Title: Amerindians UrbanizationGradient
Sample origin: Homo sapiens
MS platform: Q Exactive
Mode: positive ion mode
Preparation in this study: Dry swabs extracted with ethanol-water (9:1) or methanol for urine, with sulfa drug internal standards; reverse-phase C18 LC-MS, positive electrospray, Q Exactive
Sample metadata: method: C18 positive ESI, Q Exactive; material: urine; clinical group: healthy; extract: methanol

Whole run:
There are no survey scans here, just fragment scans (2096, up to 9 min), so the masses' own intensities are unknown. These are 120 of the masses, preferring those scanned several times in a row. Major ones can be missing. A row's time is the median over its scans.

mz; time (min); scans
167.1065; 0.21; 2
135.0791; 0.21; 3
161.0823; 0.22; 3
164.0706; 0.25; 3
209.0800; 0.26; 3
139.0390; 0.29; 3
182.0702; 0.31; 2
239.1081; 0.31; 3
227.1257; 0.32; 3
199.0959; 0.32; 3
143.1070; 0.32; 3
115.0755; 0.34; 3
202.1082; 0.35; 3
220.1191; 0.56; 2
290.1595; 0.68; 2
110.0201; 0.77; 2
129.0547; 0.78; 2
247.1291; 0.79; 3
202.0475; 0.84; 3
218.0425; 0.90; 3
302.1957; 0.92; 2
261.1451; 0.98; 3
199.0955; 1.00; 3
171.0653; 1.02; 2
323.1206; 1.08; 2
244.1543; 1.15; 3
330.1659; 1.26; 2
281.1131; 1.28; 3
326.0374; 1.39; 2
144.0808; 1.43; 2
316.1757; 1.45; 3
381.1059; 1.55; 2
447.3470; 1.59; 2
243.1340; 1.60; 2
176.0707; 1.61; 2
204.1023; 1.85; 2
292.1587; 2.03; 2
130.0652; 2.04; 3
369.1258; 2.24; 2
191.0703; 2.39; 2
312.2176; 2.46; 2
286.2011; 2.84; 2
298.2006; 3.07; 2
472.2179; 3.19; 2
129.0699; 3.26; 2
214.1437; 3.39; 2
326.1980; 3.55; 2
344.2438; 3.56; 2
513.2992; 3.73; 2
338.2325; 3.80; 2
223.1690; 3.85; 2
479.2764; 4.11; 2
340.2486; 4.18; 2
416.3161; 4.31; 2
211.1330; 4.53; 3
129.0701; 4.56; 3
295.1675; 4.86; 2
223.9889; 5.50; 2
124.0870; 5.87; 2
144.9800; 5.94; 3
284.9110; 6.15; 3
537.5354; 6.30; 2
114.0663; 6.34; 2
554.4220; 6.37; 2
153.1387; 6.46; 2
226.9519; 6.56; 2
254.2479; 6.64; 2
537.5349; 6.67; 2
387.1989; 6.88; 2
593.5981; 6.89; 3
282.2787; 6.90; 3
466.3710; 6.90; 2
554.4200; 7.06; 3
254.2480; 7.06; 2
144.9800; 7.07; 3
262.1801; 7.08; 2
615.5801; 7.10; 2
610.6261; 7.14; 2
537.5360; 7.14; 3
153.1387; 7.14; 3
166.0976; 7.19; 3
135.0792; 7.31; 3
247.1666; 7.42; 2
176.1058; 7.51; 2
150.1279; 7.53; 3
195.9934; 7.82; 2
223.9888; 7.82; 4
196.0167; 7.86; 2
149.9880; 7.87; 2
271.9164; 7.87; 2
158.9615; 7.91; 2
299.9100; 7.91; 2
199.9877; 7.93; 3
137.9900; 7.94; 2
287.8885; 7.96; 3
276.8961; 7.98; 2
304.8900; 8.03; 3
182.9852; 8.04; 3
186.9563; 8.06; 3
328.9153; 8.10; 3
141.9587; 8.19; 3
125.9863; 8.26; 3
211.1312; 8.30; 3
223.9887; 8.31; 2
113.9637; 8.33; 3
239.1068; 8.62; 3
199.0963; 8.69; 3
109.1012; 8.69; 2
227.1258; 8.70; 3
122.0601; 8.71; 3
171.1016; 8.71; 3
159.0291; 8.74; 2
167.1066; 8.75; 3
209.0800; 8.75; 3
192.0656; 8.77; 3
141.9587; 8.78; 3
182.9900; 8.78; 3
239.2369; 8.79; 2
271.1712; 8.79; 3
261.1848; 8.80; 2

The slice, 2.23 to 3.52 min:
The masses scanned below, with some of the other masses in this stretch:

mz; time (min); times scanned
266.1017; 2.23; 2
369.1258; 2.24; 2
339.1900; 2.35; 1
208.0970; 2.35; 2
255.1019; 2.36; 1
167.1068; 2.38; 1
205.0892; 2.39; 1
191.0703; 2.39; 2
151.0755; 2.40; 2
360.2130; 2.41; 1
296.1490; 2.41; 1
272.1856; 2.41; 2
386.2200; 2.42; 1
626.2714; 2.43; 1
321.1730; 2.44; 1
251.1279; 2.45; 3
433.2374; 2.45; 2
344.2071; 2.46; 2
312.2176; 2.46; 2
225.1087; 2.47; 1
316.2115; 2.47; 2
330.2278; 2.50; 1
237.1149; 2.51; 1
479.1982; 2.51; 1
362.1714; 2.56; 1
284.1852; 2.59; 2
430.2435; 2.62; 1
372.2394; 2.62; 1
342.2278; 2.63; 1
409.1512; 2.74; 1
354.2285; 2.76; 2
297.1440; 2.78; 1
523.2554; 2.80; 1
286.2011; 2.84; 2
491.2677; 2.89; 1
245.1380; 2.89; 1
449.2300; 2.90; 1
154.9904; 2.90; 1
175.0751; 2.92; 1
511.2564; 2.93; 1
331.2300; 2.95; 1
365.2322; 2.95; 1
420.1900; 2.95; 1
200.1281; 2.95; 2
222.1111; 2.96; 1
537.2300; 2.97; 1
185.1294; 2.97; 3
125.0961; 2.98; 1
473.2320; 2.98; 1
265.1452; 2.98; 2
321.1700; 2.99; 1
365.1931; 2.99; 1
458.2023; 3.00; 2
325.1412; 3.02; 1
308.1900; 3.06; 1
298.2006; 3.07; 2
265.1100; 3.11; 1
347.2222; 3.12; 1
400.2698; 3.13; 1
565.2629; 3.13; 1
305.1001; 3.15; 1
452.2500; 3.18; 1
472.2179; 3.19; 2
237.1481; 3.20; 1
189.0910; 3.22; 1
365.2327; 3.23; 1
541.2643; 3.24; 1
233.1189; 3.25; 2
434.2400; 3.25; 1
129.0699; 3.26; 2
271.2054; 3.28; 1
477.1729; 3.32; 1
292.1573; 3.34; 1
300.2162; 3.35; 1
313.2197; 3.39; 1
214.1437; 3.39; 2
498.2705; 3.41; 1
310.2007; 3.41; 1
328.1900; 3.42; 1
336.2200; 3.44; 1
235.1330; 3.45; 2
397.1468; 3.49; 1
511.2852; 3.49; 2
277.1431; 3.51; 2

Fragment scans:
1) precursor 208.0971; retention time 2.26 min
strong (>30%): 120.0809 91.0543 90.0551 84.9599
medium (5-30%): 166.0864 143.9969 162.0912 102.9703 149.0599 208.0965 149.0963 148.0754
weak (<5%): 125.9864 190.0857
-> Ion C11H14NO3+, likely [M+H]+ of C11H13NO3; structure open.
Structure candidates for C11H13NO3 [M+H]+, most likely first: phenylacetylalanine, CC(NC(=O)Cc1ccccc1)C(=O)O 0.20 | something else 0.80
Annotated peaks: 208.0965 precursor | 190.0857 C11H12NO2+ (loss of H2O) | 166.0864 C9H12NO2+ (loss of C2H2O) | 162.0912 C10H12NO+ (loss of CH2O2) | 149.0963 C10H13O+ (loss of CHNO2) | 149.0599 C9H9O2+ (loss of C2H5NO) | 148.0754 C9H10NO+ (loss of C2H4O2) | 120.0809 C8H10N+ (loss of C3H4O3) | 91.0543 C7H7+ | 90.0551 C3H8NO2+

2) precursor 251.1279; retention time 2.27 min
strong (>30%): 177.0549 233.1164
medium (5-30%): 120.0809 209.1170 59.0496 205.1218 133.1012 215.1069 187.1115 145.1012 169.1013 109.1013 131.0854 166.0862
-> The ion is best explained as C14H19O4+.
Annotated peaks: 233.1164 C14H17O3+ (loss of H2O) | 215.1069 C14H15O2+ (loss of 2 H2O) | 209.1170 C12H17O3+ (loss of C2H2O) | 205.1218 C13H17O2+ (loss of CH2O2) | 187.1115 C13H15O+ (loss of CH2O2 + H2O) | 177.0549 C10H9O3+ (loss of C4H10O) | 169.1013 C13H13+ | 145.1012 C11H13+ | 133.1012 C10H13+ | 131.0854 C10H11+ | 109.1013 C8H13+ | 59.0496 C3H7O+

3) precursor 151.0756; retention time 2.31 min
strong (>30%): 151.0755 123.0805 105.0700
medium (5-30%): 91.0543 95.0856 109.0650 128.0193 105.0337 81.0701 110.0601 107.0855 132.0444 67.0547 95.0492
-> Composition C9H11O2+; not identified further. Possibly formed in the source.
Annotated peaks: 151.0755 precursor | 123.0805 C8H11O+ (loss of CO) | 109.0650 C7H9O+ (loss of C2H2O) | 107.0855 C8H11+ (loss of CO2) | 105.0700 C8H9+ (loss of CH2O2) | 105.0337 C7H5O+ (loss of C2H6O) | 95.0856 C7H11+ (loss of C2O2) | 95.0492 C6H7O+ (loss of C3H4O) | 91.0543 C7H7+ (loss of C2H4O2) | 81.0701 C6H9+ (loss of C3H2O2) | 67.0547 C5H7+ (loss of C4H4O2)

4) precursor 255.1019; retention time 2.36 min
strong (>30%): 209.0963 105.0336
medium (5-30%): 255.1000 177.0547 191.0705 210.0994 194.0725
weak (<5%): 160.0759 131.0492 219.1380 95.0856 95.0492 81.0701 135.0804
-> C16H14O3, [M+H]+: Ketoprofen or an isomer (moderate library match). CC(C(=O)O)c1cccc(C(=O)c2ccccc2)c1.
Annotated peaks: 255.1000 precursor | 209.0963 C15H13O+ (loss of CH2O2) | 177.0547 C10H9O3+ (loss of C6H6) | 131.0492 C9H7O+ | 105.0336 C7H5O+

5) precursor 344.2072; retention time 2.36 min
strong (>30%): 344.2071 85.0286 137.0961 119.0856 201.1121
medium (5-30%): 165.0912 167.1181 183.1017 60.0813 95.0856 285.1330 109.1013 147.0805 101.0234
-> Lipid: CAR 10:2;O2 (C17H29NO6, [M+H]+).
Annotated peaks: 344.2071 precursor | 285.1330 C14H21O6+ (loss of C3H9N) | 201.1121 C10H17O4+ | 183.1017 C10H15O3+ | 165.0912 C10H13O2+ | 147.0805 C10H11O+ | 137.0961 C9H13O+ | 119.0856 C9H11+ | 109.1013 C8H13+ | 101.0234 C4H5O3+ | 95.0856 C7H11+ | 85.0286 C4H5O2+ | 60.0813 C3H10N+

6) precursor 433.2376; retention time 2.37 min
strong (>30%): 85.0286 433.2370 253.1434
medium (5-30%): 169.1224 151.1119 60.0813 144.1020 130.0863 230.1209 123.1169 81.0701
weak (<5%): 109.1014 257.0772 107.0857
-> Ion C20H37N2O6S+, likely [M+H]+ of C20H36N2O6S; structure open.
Structure candidates for C20H36N2O6S [M+H]+, most likely first: CCCCCC=CC(CC(=O)OC(CC(=O)[O-])C[N+](C)(C)C)SCC(N)C(=O)O (in silico) 0.14 | CCCCCC=CC(CC(=O)OC(CCC(=O)[O-])[N+](C)(C)C)SCC(N)C(=O)O (in silico) 0.03 | something else 0.83
Annotated peaks: 433.2370 precursor | 257.0772 C10H13N2O6+ | 253.1434 C14H21O4+ | 230.1209 C11H20NO2S+ | 169.1224 C10H17O2+ | 151.1119 C10H15O+ | 144.1020 C7H14NO2+ | 130.0863 C6H12NO2+ | 123.1169 C9H15+ | 109.1014 C8H13+ | 85.0286 C4H5O2+ | 81.0701 C6H9+ | 60.0813 C3H10N+

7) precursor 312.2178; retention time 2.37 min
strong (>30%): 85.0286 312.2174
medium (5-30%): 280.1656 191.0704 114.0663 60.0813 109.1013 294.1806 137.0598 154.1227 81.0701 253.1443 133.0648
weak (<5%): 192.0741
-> Fragments are those of a acylcarnitine. Mass fits CAR 10:2, C17H29NO4, as [M+H]+. Double-bond position and branching are not determined.
Annotated peaks: 312.2174 precursor | 253.1443 C14H21O4+ (loss of C3H9N) | 154.1227 C9H16NO+ | 137.0598 C8H9O2+ | 133.0648 C9H9O+ | 109.1013 C8H13+ | 85.0286 C4H5O2+ | 81.0701 C6H9+ | 60.0813 C3H10N+

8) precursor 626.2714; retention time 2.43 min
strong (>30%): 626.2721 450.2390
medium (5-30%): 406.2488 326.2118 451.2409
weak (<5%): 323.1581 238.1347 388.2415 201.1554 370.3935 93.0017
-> Mass differences fit C6H8O6 to 450.2390. Candidate ion formulas, none certain: C32H40N3O10+ 0.12.

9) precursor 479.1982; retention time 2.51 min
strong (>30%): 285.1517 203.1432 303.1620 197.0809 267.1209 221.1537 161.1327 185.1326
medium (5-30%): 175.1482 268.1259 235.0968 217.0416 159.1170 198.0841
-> Low-mass fragments fit 161.1327 C12H17+, 159.1170 C12H15+.

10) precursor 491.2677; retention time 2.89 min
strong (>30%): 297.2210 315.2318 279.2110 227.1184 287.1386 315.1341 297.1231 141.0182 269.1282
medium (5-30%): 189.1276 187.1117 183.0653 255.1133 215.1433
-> Not annotated.

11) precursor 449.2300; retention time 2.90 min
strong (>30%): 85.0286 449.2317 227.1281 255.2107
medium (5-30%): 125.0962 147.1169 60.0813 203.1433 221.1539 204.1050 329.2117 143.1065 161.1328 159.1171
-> Low-mass fragments fit 161.1328 C12H17+, 159.1171 C12H15+, 147.1169 C11H15+, 125.0962 C8H13O+, 85.0286 C4H5O2+, 60.0813 C3H10N+.

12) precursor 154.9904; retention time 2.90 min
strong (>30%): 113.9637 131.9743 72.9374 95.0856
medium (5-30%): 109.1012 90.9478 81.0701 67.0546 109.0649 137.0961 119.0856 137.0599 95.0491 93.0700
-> Reads as iron adduct ion (FeC4H7N2O+).

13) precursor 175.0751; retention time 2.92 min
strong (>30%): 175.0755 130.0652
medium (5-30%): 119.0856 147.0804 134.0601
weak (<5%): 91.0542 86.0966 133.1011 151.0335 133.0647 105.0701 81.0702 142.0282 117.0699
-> Ion formula probably C11H11O2+.

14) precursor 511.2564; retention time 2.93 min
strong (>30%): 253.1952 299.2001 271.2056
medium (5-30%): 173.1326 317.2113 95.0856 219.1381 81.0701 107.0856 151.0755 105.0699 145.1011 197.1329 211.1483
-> Ion C26H39O10+, likely [M+H]+ of C26H38O10; structure open.
Annotated peaks: 317.2113 C20H29O3+ | 299.2001 C20H27O2+ | 271.2056 C19H27O+ | 253.1952 C19H25+ | 219.1381 C14H19O2+ | 211.1483 C16H19+ | 197.1329 C15H17+ | 173.1326 C13H17+ | 151.0755 C9H11O2+ | 145.1011 C11H13+ | 107.0856 C8H11+ | 105.0699 C8H9+ | 95.0856 C7H11+ | 81.0701 C6H9+

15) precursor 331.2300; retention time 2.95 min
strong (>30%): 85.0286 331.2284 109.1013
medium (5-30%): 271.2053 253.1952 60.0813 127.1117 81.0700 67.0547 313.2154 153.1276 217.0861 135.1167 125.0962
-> Low-mass fragments fit 153.1276 C10H17O+, 125.0962 C8H13O+, 109.1013 C8H13+, 85.0286 C4H5O2+, 81.0700 C6H9+, 67.0547 C5H7+, 60.0813 C3H10N+.

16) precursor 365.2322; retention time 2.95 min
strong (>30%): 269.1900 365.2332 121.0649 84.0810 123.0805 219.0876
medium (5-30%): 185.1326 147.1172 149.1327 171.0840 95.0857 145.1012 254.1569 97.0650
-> Low-mass fragments fit 149.1327 C11H17+, 147.1172 C11H15+, 145.1012 C11H13+, 123.0805 C8H11O+, 121.0649 C8H9O+, 97.0650 C6H9O+, 95.0857 C7H11+, 84.0810 C5H10N+.

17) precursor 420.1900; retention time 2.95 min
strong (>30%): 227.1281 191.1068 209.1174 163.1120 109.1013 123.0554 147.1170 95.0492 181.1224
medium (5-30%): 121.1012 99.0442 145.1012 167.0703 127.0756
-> Low-mass fragments fit 163.1120 C11H15O+, 147.1170 C11H15+, 145.1012 C11H13+, 127.0756 C7H11O2+, 123.0554 C6H7N2O+, 121.1012 C9H13+, 109.1013 C8H13+, 99.0442 C5H7O2+, 95.0492 C6H7O+.

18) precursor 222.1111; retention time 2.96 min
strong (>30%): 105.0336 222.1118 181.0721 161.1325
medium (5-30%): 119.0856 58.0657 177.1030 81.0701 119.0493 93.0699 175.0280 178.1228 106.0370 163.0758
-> Low-mass fragments fit 119.0856 C9H11+, 93.0699 C7H9+, 81.0701 C6H9+, 58.0657 C3H8N+.

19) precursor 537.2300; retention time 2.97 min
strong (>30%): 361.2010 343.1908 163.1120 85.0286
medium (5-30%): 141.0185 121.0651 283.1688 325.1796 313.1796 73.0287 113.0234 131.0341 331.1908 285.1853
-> Ion formula probably C27H37O11+.
Structure candidates for C27H36O11 [M+H]+, most likely first: Aldosterone 18-glucuronide, CC12CCC(=O)C=C1CCC1C2C2CC3(C(OC4OC(C(=O)O)C(O)C(O)C4O)O2)C(C(=O)CO)CCC13 0.08 | CC12CCC(=O)C=C1CCC1C2C(=O)CC2(C)C1CCC2(O)C(=O)COC1OC(C(=O)O)C(O)C(O)C1O (in silico) 0.05 | something else 0.87
Annotated peaks: 361.2010 C21H29O5+ | 343.1908 C21H27O4+ | 331.1908 C20H27O4+ | 325.1796 C21H25O3+ | 313.1796 C20H25O3+ | 285.1853 C19H25O2+ | 283.1688 C19H23O2+ | 163.1120 C11H15O+ | 141.0185 C6H5O4+ | 131.0341 C5H7O4+ | 121.0651 C8H9O+ | 113.0234 C5H5O3+ | 85.0286 C4H5O2+ | 73.0287 C3H5O2+

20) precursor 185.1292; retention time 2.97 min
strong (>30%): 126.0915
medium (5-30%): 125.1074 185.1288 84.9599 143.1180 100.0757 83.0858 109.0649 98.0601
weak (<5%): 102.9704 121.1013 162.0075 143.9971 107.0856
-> Ion C9H17N2O2+, likely [M+H]+ of C9H16N2O2; structure open.
Structure candidates for C9H16N2O2 [M+H]+, most likely first: N-[3-(2-oxopyrrolidin-1-yl)propyl]acetamide, CC(=O)NCCCN1CCCC1=O 0.35 | something else 0.65
Annotated peaks: 185.1288 precursor | 143.1180 C7H15N2O+ (loss of C2H2O) | 126.0915 C7H12NO+ (loss of C2H5NO) | 125.1074 C7H13N2+ (loss of C2H4O2) | 109.0649 C7H9O+ (loss of C2H8N2O) | 100.0757 C5H10NO+ (loss of C4H7NO) | 98.0601 C5H8NO+ (loss of C4H9NO) | 83.0858 C6H11+

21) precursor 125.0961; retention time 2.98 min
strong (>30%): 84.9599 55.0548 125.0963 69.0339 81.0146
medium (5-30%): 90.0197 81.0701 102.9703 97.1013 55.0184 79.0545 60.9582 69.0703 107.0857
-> Composition C8H13O+; not identified further.
Annotated peaks: 125.0963 precursor | 107.0857 C8H11+ (loss of H2O) | 97.1013 C7H13+ (loss of CO) | 81.0701 C6H9+ (loss of C2H4O) | 79.0545 C6H7+ (loss of C2H6O) | 69.0703 C5H9+ (loss of C3H4O) | 69.0339 C4H5O+ (loss of C4H8) | 55.0548 C4H7+ (loss of C4H6O) | 55.0184 C3H3O+ (loss of C5H10)

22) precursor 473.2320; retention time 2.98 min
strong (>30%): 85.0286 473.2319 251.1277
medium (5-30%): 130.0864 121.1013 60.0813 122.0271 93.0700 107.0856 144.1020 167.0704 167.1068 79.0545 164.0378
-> Ion formula probably C22H37N2O7S+.
Structure candidates for C22H36N2O7S [M+H]+, most likely first: CCC=CCC=CC(CC(=O)OC(CC(=O)[O-])C[N+](C)(C)C)SCC(NC(C)=O)C(=O)O (in silico) 0.13 | something else 0.87
Annotated peaks: 473.2319 precursor | 251.1277 C14H19O4+ | 167.1068 C10H15O2+ | 167.0704 C9H11O3+ | 164.0378 C5H10NO3S+ | 144.1020 C7H14NO2+ | 130.0864 C6H12NO2+ | 122.0271 C3H8NO2S+ | 121.1013 C9H13+ | 107.0856 C8H11+ | 93.0700 C7H9+ | 85.0286 C4H5O2+ | 79.0545 C6H7+ | 60.0813 C3H10N+

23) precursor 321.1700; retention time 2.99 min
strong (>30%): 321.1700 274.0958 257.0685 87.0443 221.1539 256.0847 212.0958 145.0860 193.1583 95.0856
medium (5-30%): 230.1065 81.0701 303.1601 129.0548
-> Ion formula probably C18H25O5+. A better scan would help confirm this.
Annotated peaks: 321.1700 precursor | 303.1601 C18H23O4+ (loss of H2O) | 221.1539 C14H21O2+ | 193.1583 C13H21O+ | 145.0860 C7H13O3+ | 129.0548 C6H9O3+ | 95.0856 C7H11+ | 87.0443 C4H7O2+ | 81.0701 C6H9+

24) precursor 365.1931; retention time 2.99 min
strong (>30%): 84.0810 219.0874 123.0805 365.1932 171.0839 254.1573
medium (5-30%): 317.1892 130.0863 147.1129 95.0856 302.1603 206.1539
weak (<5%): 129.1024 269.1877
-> Ion C16H33N2O3S2+, likely [M+H]+ of C16H32N2O3S2; structure open.
Structure candidates for C16H32N2O3S2 [M+H]+, most likely first: CSCCC(CCCCC(=O)NCCCCC(N)C(=O)O)SC (in silico) 0.18 | something else 0.82
Annotated peaks: 365.1932 precursor | 317.1892 C15H29N2O3S+ (loss of CH4S) | 302.1603 C15H28NOS2+ (loss of CH5NO2) | 254.1573 C14H24NOS+ | 219.0874 C10H19OS2+ | 206.1539 C13H20NO+ | 171.0839 C9H15OS+ | 147.1129 C6H15N2O2+ | 130.0863 C6H12NO2+ | 129.1024 C6H13N2O+ | 123.0805 C8H11O+ | 95.0856 C7H11+ | 84.0810 C5H10N+

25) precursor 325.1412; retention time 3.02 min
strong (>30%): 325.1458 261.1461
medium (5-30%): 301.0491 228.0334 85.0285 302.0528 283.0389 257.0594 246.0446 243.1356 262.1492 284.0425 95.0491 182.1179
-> Low-mass fragments fit 95.0491 C6H7O+, 85.0285 C4H5O2+.

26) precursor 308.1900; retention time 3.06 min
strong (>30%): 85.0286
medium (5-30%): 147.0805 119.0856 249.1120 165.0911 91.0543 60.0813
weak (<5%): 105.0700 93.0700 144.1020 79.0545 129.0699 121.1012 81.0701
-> Low-mass fragments fit 119.0856 C9H11+, 91.0543 C7H7+, 85.0286 C4H5O2+, 60.0813 C3H10N+. Candidate ion formulas, none certain: C14H30NO4S+ 0.18.

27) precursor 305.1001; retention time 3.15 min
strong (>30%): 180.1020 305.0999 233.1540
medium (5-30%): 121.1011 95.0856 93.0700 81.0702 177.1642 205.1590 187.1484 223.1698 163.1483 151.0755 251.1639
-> Ion formula probably C14H18NaO6+. Another ion of the same compound would help confirm this.

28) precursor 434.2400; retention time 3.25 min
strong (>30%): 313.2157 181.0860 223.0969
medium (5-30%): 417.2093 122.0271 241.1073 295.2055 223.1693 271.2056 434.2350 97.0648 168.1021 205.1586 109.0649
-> Low-mass fragments fit 109.0649 C7H9O+, 97.0648 C6H9O+.

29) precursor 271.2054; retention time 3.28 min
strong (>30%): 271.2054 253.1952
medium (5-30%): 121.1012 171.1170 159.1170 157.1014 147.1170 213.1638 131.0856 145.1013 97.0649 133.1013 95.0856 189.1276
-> Composition C19H27O+; not identified further.
Annotated peaks: 271.2054 precursor | 253.1952 C19H25+ (loss of H2O) | 213.1638 C16H21+ (loss of C3H6O) | 189.1276 C13H17O+ (loss of C6H10) | 171.1170 C13H15+ | 159.1170 C12H15+ | 157.1014 C12H13+ | 147.1170 C11H15+ | 145.1013 C11H13+ | 133.1013 C10H13+ | 131.0856 C10H11+ | 121.1012 C9H13+ | 97.0649 C6H9O+ | 95.0856 C7H11+

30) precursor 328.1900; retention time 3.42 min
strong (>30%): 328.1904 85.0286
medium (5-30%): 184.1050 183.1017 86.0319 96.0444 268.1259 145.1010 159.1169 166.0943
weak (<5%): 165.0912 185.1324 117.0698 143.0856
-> Ion formula probably C20H26NO3+.
Annotated peaks: 328.1904 precursor | 185.1324 C14H17+ | 183.1017 C10H15O3+ | 165.0912 C10H13O2+ | 159.1169 C12H15+ | 145.1010 C11H13+ | 143.0856 C11H11+ | 117.0698 C9H9+ | 96.0444 C5H6NO+ | 85.0286 C4H5O2+

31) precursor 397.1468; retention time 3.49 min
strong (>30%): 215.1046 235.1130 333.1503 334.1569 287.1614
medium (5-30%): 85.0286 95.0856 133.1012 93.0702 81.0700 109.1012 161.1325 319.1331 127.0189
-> Ion formula probably C17H26NaO9+. Another ion of the same compound would help confirm this.
Annotated peaks: 215.1046 C12H16NaO2+ | 161.1325 C12H17+ | 133.1012 C10H13+ | 109.1012 C8H13+ | 95.0856 C7H11+ | 93.0702 C7H9+ | 85.0286 C4H5O2+ | 81.0700 C6H9+

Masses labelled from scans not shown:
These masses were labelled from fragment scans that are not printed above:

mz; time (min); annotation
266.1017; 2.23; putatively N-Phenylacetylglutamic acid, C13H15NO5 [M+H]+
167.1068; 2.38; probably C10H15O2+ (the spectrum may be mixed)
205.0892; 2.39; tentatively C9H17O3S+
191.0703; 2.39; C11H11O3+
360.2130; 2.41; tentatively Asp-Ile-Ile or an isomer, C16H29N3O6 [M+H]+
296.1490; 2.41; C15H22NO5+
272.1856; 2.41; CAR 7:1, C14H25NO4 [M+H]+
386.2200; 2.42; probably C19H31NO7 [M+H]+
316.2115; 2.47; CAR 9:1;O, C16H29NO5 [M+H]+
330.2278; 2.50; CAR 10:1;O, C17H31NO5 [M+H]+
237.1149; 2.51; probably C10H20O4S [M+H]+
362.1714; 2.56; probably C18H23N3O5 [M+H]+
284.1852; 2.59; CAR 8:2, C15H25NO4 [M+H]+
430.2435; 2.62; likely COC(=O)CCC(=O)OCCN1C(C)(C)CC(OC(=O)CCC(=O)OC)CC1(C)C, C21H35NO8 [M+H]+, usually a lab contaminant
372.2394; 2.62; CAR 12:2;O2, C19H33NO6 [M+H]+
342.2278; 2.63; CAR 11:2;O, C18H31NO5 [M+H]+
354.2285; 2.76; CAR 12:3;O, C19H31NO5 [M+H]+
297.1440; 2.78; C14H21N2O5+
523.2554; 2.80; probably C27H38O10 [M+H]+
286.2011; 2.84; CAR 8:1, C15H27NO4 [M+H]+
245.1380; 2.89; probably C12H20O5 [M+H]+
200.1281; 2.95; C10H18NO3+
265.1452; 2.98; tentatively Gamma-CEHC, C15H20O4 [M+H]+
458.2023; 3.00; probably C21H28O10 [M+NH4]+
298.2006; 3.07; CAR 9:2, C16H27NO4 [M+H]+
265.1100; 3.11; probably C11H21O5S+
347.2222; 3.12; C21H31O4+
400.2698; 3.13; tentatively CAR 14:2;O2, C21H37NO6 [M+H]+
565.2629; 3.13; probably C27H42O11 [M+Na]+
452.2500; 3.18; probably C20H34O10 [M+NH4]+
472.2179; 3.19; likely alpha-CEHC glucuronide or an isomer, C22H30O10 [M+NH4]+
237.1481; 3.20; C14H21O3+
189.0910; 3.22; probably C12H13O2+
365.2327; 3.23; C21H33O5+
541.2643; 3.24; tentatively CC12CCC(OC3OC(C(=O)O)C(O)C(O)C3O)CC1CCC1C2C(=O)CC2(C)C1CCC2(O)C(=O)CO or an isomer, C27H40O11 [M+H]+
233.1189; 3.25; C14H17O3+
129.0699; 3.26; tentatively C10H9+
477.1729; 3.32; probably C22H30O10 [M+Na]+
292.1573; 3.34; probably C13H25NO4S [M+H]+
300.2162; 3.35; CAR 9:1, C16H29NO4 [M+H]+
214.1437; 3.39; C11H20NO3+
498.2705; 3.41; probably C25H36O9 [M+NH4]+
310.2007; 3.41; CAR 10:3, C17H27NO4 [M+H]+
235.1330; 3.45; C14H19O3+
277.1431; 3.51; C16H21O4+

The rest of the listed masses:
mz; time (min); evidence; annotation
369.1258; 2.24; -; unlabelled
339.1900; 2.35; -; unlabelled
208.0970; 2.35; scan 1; probably C11H13NO3 [M+H]+
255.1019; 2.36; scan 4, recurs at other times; tentatively Ketoprofen or an isomer, C16H14O3 [M+H]+ (perhaps background, or a peak's tail)
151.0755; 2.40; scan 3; C9H11O2+
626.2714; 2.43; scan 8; unlabelled
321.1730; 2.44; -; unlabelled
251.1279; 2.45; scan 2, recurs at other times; C14H19O4+ (perhaps background, or a peak's tail)
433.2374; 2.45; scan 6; probably C20H36N2O6S [M+H]+
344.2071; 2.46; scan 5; CAR 10:2;O2, C17H29NO6 [M+H]+
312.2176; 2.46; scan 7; CAR 10:2, C17H29NO4 [M+H]+
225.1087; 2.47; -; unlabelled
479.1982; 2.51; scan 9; unlabelled
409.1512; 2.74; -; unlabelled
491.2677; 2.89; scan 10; unlabelled
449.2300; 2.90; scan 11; unlabelled
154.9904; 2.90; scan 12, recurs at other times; probably an iron adduct ion (perhaps background, or a peak's tail)
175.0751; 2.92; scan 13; tentatively C11H11O2+
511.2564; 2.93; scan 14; probably C26H38O10 [M+H]+
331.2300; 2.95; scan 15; unlabelled
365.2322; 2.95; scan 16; unlabelled
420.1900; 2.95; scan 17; unlabelled
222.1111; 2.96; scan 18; unlabelled
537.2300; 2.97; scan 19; tentatively C27H37O11+
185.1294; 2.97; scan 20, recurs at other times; probably C9H16N2O2 [M+H]+ (perhaps background, or a peak's tail)
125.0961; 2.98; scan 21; C8H13O+
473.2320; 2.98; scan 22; tentatively C22H37N2O7S+
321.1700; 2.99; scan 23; tentatively C18H25O5+
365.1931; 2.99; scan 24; probably C16H32N2O3S2 [M+H]+
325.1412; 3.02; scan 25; unlabelled
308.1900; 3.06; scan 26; unlabelled
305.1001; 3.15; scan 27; tentatively C14H18NaO6+
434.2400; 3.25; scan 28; unlabelled
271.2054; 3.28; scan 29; C19H27O+
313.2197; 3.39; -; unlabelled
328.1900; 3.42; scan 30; tentatively C20H26NO3+
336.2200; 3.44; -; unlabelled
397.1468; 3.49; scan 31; tentatively C17H26NaO9+
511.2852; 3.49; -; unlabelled